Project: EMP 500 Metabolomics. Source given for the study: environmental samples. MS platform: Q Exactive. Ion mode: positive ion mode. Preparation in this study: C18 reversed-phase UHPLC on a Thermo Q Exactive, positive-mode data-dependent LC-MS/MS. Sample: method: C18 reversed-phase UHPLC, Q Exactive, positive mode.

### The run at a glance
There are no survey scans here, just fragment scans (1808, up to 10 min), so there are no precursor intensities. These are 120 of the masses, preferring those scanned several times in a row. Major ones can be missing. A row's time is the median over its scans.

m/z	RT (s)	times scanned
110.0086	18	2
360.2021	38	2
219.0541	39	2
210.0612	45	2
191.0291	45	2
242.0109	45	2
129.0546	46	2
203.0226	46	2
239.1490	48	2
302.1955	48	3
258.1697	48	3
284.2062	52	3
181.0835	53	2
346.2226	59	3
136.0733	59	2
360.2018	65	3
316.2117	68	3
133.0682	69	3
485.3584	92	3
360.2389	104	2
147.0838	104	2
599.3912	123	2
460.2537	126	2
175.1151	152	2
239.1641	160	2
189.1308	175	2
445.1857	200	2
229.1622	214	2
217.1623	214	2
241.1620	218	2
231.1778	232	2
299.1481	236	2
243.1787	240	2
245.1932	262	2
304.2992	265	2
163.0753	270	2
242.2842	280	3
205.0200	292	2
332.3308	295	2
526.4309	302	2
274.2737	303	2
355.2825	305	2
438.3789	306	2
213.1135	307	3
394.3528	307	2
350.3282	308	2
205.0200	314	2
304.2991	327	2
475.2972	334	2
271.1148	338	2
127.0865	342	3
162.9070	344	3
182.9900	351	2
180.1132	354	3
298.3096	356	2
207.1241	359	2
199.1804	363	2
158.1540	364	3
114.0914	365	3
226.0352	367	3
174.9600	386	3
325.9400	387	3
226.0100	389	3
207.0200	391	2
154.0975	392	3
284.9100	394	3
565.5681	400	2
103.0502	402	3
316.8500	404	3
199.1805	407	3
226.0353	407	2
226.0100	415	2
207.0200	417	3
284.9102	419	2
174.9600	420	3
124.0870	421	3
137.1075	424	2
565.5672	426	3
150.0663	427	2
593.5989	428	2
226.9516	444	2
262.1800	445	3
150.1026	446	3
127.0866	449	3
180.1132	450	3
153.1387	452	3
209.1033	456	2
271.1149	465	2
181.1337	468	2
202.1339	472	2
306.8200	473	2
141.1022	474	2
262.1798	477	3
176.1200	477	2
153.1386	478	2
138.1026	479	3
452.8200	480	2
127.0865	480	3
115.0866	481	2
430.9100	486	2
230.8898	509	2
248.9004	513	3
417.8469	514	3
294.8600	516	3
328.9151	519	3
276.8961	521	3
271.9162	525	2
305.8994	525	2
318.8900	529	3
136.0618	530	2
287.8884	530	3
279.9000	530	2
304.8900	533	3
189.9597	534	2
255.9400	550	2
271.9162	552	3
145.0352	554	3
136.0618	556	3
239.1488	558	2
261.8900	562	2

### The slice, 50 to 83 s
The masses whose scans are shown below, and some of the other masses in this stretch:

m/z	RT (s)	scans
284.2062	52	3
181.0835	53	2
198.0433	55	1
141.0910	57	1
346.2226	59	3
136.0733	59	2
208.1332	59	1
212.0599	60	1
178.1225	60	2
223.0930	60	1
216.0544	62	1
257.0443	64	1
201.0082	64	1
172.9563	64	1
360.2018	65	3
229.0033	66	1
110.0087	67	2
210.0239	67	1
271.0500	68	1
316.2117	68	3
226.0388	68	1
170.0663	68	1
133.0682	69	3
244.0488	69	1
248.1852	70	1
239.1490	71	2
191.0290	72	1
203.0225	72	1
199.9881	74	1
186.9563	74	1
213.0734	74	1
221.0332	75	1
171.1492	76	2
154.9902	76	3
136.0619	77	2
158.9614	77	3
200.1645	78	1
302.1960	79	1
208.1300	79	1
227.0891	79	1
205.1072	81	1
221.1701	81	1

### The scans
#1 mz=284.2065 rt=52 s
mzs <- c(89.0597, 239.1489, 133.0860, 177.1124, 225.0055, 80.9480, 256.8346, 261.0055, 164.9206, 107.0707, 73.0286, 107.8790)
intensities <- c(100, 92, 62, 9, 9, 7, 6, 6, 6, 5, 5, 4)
Ion C12H30NO6+, likely [M+NH4]+ of C12H26O6; structure open. Confidence 0.91. Likely class: Organooxygen compounds.
Candidates for C12H26O6 [M+NH4]+, with the chance of each: 3,6,9,12,15-Pentaoxaheptadecan-1-ol, CCOCCOCCOCCOCCOCCO (54%); other (46%)
Peak formulas, by exact mass: 73.0286: C3H5O2+; 89.0597: C4H9O2+; 107.0707: C4H11O3+; 133.0860: C6H13O3+; 239.1489: C10H23O6+

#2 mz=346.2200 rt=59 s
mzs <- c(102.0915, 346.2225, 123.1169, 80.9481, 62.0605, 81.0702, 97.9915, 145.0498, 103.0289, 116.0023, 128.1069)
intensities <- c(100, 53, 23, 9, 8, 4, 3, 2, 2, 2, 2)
Ion C17H32NO6+, likely [M+H]+ of C17H31NO6; structure open. Confidence 0.98.
Candidates for C17H31NO6 [M+H]+, with the chance of each: CC1(C)CC(OC(=O)CCC(=O)OCCO)CC(C)(C)N1CCO (in silico) (16%); CC1(C)CC(OCCOC(=O)CCC(=O)O)CC(C)(C)N1CCO (in silico) (5%); other (79%)
Peak formulas, by exact mass: 62.0605: C2H8NO+; 102.0915: C5H12NO+; 123.1169: C9H15+; 346.2225: C17H32NO6+ precursor

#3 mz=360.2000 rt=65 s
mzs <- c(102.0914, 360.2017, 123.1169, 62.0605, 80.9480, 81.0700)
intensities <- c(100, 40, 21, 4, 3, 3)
Ion C17H30NO7+, likely [M+H]+ of C17H29NO7; structure open. Confidence 0.92.
Candidates for C17H29NO7 [M+H]+, with the chance of each: CC1(C)CC(OC(=O)CC(CC(=O)O)C(=O)O)CC(C)(C)N1CCO (in silico) (13%); other (87%)
Peak formulas, by exact mass: 102.0914: C5H12NO+; 123.1169: C9H15+; 360.2017: C17H30NO7+ precursor

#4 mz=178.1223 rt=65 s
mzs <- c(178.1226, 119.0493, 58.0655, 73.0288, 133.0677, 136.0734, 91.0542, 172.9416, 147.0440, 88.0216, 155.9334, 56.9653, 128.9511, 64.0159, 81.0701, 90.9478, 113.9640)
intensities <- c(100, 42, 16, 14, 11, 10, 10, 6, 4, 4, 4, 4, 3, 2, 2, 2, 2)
The ion is C11H16NO+. Confidence 1.00.
Candidates for C11H16NO [M]+, with the chance of each: trimethyl(phenacyl)azanium, C[N+](C)(C)CC(=O)c1ccccc1 (40%); (2-formylphenyl)methyl-trimethylazanium, C[N+](C)(C)Cc1ccccc1C=O (14%); (3-formylphenyl)methyl-trimethylazanium, C[N+](C)(C)Cc1cccc(C=O)c1 (10%); (4-formylphenyl)methyl-trimethylazanium, C[N+](C)(C)Cc1ccc(C=O)cc1 (3%); other (33%)
Peak formulas, by exact mass: 58.0655: C3H8N+; 81.0701: C6H9+; 91.0542: C7H7+; 119.0493: C8H7O+; 178.1226: C11H16NO+ precursor

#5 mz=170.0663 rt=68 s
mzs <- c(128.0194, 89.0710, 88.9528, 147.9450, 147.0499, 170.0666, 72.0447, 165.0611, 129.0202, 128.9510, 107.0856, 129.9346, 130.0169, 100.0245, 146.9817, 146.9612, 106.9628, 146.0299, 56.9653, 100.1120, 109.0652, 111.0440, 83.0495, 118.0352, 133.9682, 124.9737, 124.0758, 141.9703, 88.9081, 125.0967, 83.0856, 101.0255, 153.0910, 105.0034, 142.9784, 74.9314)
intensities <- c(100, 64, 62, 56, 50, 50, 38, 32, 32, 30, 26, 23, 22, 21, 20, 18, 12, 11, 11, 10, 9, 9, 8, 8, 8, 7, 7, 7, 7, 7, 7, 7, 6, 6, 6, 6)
Precursor loses C3H6 to 128.0194.

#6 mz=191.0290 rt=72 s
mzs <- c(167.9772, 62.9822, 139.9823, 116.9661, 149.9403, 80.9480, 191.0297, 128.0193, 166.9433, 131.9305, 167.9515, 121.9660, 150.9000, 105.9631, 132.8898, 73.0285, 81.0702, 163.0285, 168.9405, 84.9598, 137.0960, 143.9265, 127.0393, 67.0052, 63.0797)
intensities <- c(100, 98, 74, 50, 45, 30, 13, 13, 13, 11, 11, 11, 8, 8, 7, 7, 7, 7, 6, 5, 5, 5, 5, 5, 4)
Reads as inorganic or metal-containing ion. Confidence 0.80.

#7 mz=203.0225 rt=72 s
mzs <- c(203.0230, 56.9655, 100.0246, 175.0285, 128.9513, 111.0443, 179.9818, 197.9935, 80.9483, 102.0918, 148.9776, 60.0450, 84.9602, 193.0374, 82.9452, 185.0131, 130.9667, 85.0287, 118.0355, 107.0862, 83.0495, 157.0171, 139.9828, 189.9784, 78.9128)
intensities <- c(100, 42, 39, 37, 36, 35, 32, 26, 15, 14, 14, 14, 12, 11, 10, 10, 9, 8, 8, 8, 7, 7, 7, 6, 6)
Precursor loses H2O to 185.0131, CO to 175.0285, CH2O2 to 157.0171, C6H10O4 to 56.9655. By mass alone: 111.0443 C6H7O2+, 85.0287 C4H5O2+, 83.0495 C5H7O+, 60.0450 C2H6NO+.

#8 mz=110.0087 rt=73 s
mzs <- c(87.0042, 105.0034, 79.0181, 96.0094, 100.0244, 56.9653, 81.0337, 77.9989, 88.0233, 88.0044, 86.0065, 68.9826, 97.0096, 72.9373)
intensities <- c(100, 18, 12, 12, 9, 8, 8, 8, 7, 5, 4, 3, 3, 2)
Probably not a sample metabolite as such: magnesium adduct ion, MgC3H4NO2+. Confidence 0.94.

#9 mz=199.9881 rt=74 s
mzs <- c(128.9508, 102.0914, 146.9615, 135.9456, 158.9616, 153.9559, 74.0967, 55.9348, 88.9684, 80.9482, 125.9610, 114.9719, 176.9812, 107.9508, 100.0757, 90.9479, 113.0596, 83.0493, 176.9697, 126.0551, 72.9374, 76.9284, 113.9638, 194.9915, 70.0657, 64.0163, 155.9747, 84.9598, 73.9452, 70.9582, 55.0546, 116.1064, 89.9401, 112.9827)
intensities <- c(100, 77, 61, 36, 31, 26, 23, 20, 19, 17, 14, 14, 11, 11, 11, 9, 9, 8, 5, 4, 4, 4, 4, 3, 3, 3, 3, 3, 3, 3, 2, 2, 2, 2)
Reads as inorganic or metal-containing ion. Confidence 0.80.

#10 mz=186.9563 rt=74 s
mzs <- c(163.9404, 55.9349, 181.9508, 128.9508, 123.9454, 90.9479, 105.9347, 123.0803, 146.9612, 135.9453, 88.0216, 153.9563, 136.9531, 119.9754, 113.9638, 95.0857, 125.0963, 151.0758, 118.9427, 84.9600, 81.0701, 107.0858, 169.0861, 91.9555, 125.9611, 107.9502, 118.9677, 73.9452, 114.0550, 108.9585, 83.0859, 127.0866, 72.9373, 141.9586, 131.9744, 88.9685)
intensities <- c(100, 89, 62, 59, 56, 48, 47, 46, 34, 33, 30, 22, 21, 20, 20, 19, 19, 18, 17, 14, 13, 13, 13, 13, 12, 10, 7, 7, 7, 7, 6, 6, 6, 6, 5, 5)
Reads as inorganic or metal-containing ion. Confidence 0.80.

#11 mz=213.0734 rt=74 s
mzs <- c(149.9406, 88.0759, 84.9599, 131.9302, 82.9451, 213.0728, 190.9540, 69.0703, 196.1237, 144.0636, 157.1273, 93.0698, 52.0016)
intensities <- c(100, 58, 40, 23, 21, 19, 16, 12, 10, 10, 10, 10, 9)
The ion is C8H14NaO5+. This ion alone may not settle the call.

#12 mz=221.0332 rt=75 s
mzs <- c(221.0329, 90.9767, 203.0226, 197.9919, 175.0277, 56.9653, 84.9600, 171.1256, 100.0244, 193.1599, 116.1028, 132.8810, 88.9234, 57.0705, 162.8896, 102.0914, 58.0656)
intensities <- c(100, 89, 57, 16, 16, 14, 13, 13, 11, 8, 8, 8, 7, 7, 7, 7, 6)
Precursor loses H2O to 203.0226, CH2O2 to 175.0277. By mass alone: 58.0656 C3H8N+, 57.0705 C4H9+.

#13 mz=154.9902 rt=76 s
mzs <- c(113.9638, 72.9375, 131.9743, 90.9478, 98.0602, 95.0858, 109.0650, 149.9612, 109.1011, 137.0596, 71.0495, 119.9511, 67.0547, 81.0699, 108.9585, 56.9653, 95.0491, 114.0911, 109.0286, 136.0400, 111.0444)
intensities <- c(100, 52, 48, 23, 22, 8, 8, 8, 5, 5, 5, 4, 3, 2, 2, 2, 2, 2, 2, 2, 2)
Reads as inorganic or metal-containing ion. Confidence 0.80.

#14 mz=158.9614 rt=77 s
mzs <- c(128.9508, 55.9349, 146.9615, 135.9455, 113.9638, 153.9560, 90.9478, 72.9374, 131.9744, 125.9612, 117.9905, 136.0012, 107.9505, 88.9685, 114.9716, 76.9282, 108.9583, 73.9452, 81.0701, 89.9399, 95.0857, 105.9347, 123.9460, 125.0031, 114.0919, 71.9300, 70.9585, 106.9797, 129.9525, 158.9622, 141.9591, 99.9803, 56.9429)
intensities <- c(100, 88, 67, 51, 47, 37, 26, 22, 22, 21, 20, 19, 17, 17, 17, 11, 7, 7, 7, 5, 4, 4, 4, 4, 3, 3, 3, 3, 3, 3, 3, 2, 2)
Reads as salt cluster ion. Confidence 0.80.

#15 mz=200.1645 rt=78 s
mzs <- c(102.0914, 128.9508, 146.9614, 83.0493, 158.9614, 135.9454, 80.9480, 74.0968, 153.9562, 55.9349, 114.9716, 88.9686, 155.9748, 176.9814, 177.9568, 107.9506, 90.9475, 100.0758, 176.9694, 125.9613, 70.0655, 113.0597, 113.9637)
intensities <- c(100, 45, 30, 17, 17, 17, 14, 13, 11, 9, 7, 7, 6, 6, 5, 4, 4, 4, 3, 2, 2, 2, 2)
The ion is C11H22NO2+. Much of the strong signal is not assigned to this ion.

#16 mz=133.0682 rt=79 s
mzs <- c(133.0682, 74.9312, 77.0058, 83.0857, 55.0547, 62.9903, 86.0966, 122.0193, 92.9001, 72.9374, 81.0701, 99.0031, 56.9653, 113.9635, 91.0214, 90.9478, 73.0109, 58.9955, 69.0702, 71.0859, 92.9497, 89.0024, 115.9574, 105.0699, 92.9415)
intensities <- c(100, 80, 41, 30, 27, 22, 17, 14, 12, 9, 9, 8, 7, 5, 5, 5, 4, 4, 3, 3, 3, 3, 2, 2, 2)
Precursor loses C4H8 to 77.0058. By mass alone: 83.0857 C6H11+, 55.0547 C4H7+.

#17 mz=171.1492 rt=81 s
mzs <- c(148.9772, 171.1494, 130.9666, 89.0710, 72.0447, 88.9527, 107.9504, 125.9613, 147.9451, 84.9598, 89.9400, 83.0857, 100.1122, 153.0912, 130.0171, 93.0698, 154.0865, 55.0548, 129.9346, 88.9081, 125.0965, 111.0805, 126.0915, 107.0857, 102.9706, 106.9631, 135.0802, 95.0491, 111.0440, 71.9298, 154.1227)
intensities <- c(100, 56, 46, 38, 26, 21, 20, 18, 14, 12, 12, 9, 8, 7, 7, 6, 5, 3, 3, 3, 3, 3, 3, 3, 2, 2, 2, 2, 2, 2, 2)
Ion formula probably C9H19N2O+. Much of the strong signal is not assigned to this ion.

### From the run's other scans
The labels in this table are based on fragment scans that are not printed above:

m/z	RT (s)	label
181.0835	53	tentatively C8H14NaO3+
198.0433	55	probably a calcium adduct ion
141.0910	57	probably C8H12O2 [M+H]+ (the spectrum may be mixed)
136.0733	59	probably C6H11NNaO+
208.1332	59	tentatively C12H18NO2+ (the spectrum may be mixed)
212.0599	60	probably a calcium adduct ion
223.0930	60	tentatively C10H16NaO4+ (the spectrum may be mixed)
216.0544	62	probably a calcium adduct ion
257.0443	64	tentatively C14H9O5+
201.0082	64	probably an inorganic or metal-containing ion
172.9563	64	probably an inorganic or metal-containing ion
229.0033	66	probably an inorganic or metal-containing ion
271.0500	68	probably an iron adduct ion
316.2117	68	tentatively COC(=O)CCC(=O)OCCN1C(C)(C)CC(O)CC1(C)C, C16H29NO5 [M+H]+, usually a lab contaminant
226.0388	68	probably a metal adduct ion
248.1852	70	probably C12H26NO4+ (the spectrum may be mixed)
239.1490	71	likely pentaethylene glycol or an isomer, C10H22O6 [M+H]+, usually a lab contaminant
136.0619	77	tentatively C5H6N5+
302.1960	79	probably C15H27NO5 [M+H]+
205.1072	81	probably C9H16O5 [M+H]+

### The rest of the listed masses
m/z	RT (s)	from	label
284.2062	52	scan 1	probably C12H26O6 [M+NH4]+
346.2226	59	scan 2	probably C17H31NO6 [M+H]+
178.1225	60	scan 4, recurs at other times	C11H16NO+ (perhaps background, or a peak's tail)
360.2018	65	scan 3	probably C17H29NO7 [M+H]+
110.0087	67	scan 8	probably a magnesium adduct ion
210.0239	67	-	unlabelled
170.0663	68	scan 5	unlabelled
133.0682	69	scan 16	unlabelled
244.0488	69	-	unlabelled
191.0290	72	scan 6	probably an inorganic or metal-containing ion
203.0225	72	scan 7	unlabelled
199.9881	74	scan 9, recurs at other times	probably an inorganic or metal-containing ion (perhaps background, or a peak's tail)
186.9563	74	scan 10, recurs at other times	probably an inorganic or metal-containing ion (perhaps background, or a peak's tail)
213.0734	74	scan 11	probably C8H14NaO5+
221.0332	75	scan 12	unlabelled
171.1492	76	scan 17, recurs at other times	tentatively C9H19N2O+ (the spectrum may be mixed) (perhaps background, or a peak's tail)
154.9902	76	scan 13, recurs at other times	probably an inorganic or metal-containing ion (perhaps background, or a peak's tail)
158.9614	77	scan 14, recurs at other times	probably a salt cluster ion (perhaps background, or a peak's tail)
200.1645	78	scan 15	probably C11H22NO2+ (the spectrum may be mixed)
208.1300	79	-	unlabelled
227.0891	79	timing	probably [M+Na]+ of the molecule that gives 205.1072 (C9H16O5)
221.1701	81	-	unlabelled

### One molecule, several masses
- At 81 s, 2 masses probably come from one molecule, C9H16O5: 205.1072 [M+H]+ and 227.0891 [M+Na]+.